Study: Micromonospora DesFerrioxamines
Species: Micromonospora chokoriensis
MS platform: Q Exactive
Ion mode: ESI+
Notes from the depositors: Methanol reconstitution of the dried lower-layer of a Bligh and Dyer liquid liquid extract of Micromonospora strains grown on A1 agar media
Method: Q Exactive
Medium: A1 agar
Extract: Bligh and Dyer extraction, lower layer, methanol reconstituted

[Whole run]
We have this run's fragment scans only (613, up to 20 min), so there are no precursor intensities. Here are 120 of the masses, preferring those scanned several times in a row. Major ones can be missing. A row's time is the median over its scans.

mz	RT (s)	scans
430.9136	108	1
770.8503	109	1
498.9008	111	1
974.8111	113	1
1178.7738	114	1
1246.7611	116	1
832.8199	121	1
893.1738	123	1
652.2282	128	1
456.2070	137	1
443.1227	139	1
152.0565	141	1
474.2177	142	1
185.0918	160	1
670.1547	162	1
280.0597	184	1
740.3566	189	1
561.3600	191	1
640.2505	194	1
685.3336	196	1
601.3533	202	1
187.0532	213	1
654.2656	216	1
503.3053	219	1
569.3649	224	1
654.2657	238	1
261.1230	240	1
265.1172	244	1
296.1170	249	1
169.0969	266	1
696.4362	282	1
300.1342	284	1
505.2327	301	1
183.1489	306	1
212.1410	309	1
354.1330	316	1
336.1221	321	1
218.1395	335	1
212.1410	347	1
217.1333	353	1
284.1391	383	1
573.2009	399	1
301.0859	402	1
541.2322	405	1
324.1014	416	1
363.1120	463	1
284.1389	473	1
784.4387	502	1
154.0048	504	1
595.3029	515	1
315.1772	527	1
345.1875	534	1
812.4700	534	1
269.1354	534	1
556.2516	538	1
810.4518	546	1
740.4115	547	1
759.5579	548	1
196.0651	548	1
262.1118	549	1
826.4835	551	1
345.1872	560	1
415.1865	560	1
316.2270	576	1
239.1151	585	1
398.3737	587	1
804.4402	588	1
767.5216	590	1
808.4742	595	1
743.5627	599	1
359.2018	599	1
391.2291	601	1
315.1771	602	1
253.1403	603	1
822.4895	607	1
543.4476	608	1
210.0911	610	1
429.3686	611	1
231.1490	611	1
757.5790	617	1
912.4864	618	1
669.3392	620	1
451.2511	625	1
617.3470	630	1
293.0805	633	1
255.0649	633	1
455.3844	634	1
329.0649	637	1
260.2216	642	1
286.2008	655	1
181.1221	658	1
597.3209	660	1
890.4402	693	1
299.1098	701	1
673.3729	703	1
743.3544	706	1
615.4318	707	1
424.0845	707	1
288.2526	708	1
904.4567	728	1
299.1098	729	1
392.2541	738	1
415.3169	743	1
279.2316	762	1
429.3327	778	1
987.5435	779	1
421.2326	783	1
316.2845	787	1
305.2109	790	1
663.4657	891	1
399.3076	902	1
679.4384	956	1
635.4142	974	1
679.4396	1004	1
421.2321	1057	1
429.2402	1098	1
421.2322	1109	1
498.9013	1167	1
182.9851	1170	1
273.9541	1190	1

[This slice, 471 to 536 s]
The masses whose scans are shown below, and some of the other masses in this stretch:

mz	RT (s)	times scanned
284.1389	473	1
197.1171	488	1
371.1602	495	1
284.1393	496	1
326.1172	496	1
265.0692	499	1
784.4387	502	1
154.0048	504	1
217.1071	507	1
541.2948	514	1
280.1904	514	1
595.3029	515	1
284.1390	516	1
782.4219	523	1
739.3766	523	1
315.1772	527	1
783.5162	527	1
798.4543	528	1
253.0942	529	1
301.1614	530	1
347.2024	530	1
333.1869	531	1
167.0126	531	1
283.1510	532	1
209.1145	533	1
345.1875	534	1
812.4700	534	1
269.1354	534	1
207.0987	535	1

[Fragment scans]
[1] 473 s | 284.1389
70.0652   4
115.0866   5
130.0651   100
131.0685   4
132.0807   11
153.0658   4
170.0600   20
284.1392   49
C16H17N3O2, seen as [M+H]+. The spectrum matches cyclo(L-Trp-L-Pro), O=C1NC(Cc2c[nH]c3ccccc23)C(=O)N2CCCC12 (MSI level 2).
Fragment ions: 115.0866 C5H11N2O+; 130.0651 C9H8N+ indolylmethyl (quinolinium); 132.0807 C9H10N+ (*Cc1c[nH]c2ccccc12); 153.0658 C7H9N2O2+ (*C1NC(=O)C2CCCN2C1=O); 170.0600 C11H8NO+; 284.1392 C16H18N3O2+ precursor

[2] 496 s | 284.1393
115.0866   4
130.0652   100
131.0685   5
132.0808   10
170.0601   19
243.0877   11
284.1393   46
[M+H]+, C16H17N3O2, O=C1NC(Cc2c[nH]c3ccccc23)C(=O)N2CCCC12, cyclo(L-Trp-L-Pro) [level 2].
Fragment ions: 115.0866 C5H11N2O+; 130.0652 C9H8N+ indolylmethyl (quinolinium); 132.0808 C9H10N+ (*Cc1c[nH]c2ccccc12); 170.0601 C11H8NO+; 284.1393 C16H18N3O2+ precursor

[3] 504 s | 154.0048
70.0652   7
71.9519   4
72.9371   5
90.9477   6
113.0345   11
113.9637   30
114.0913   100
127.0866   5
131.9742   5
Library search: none. No formula scored well.

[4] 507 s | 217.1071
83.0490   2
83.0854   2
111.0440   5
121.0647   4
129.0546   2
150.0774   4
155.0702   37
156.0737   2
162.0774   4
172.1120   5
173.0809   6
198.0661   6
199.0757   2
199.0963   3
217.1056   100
Ion C10H17O5+, likely [M+H]+ of C10H16O5; structure open. Confidence 0.80.
Fragment ions: 83.0490 C5H7O+; 83.0854 C6H11+; 111.0440 C6H7O2+; 121.0647 C8H9O+; 129.0546 C6H9O3+ (C4H8O2 lost); 155.0702 C8H11O3+ (C2H6O2 lost); 173.0809 C8H13O4+ (C2H4O lost); 199.0963 C10H15O4+ (H2O lost); 217.1056 C10H17O5+ precursor

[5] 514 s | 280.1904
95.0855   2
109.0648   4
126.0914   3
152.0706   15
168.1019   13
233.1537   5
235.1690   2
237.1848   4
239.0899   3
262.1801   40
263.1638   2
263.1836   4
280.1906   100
Ion C16H26NO3+, likely [M+H]+ of C16H25NO3; structure open. Confidence 0.95.
Fragment ions: 95.0855 C7H11+; 109.0648 C7H9O+; 126.0914 C7H12NO+; 152.0706 C8H10NO2+; 168.1019 C9H14NO2+; 233.1537 C15H21O2+ (CH5NO lost); 235.1690 C15H23O2+ (CH3NO lost); 237.1848 C15H25O2+ (HNCO lost); 262.1801 C16H24NO2+ (H2O lost); 263.1638 C16H23O3+ (NH3 lost); 280.1906 C16H26NO3+ precursor

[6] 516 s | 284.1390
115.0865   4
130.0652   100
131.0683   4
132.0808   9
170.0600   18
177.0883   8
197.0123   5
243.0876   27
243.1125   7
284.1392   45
Formula C16H17N3O2, ion [M+H]+. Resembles cyclo(L-Trp-L-Pro) (c1cccc2[nH]cc(CC3NC(=O)C4CCCN4C3=O)c12) but not peak for peak; possibly an isomer. Compound class: Carboxylic acids and derivatives.
Fragment ions: 115.0865 C5H11N2O+; 130.0652 C9H8N+; 132.0808 C9H10N+; 170.0600 C11H8NO+; 284.1392 C16H18N3O2+ precursor

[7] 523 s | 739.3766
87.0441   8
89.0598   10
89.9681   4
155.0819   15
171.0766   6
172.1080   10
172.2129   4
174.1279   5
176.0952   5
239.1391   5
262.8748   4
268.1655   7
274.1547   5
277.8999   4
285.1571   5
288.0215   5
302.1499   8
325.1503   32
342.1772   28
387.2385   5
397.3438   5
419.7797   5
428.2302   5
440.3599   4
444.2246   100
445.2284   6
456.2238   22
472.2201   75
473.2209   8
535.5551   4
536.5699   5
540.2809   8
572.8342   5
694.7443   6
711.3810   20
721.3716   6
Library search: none. No formula scored well. Precursor loses CO to 711.3810. Low-mass fragments fit 174.1279 C12H16N+, 172.1080 C7H14N3O2+, 171.0766 C7H11N2O3+, 155.0819 C7H11N2O2+, 89.0598 C4H9O2+, 87.0441 C4H7O2+.

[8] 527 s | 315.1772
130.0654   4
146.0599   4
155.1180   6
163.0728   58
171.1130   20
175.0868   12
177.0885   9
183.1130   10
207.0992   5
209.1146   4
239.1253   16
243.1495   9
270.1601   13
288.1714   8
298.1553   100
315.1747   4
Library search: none. No formula scored well.

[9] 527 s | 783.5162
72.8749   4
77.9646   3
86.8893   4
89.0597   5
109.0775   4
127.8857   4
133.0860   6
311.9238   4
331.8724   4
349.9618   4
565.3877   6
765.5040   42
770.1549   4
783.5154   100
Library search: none. No formula scored well. Low-mass fragments fit 133.0860 C6H13O3+, 89.0597 C4H9O2+.

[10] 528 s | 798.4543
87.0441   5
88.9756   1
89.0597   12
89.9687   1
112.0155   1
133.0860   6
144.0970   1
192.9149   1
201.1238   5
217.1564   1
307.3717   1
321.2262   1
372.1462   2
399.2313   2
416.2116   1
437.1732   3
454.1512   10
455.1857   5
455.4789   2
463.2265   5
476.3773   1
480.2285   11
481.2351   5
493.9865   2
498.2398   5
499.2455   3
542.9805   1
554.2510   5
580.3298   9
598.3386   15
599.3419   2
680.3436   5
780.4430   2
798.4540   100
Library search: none. No formula scored well. Precursor loses H2O to 780.4430. Low-mass fragments fit 133.0860 C6H13O3+, 89.0597 C4H9O2+, 87.0441 C4H7O2+. Often a marker: 133.0860 (polyethylene glycol unit), 89.0597 (polyethylene glycol unit); isomers are possible.

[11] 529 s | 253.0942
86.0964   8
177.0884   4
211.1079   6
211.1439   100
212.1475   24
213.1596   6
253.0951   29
The ion is C13H14N2NaO2+. This ion alone may not settle the call. Some main peaks are unassigned, so the spectrum may be mixed.

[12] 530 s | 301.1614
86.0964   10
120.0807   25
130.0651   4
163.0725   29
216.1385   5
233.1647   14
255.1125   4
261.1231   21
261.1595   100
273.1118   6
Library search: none. No formula scored well. Low-mass fragments fit 86.0964 C5H12N+.

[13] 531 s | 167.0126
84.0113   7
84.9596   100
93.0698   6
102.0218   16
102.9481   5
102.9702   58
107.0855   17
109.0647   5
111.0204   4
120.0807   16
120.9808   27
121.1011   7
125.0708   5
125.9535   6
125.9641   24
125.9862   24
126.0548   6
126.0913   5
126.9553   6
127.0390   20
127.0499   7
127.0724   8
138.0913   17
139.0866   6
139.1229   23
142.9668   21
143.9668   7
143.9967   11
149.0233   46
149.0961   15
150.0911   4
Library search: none. No formula scored well.

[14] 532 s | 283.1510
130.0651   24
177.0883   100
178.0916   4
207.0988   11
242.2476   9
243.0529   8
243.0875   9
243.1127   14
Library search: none. No formula scored well. Low-mass fragments fit 130.0651 C9H8N+. Often a marker: 130.0651 (indole methylene); isomers are possible.

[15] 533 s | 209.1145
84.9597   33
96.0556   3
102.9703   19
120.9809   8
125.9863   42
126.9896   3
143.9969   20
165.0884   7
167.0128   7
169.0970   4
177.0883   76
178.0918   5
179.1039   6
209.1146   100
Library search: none. No formula scored well. Precursor loses CH4O to 177.0883. Low-mass fragments fit 169.0970 C8H13N2O2+.

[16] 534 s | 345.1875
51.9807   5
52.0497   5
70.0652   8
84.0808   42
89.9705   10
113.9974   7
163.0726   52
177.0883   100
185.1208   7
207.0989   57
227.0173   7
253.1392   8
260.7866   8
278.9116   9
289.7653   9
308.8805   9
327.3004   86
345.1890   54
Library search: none. No formula scored well. Low-mass fragments fit 84.0808 C5H10N+, 70.0652 C4H8N+. Often a marker: 84.0808 (lysine or pipecolate immonium); isomers are possible.

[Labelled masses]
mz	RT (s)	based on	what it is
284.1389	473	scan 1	putatively cyclo(L-Trp-L-Pro), C16H17N3O2 [M+H]+
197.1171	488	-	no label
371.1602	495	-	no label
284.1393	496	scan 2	putatively cyclo(L-Trp-L-Pro), C16H17N3O2 [M+H]+
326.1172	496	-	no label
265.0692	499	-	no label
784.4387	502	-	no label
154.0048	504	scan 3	no label
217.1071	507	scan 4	probably C10H16O5 [M+H]+
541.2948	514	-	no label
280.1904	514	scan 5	probably C16H25NO3 [M+H]+
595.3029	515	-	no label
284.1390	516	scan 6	tentatively cyclo(L-Trp-L-Pro) or an isomer, C16H17N3O2 [M+H]+
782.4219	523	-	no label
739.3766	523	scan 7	no label
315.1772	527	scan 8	no label
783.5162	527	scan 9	no label
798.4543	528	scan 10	no label
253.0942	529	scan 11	probably C13H14N2NaO2+ (the spectrum may be mixed)
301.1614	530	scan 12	no label
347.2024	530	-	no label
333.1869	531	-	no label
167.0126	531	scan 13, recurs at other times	no label (perhaps background, or a peak's tail)
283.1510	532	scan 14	no label
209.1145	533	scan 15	no label
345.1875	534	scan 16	no label
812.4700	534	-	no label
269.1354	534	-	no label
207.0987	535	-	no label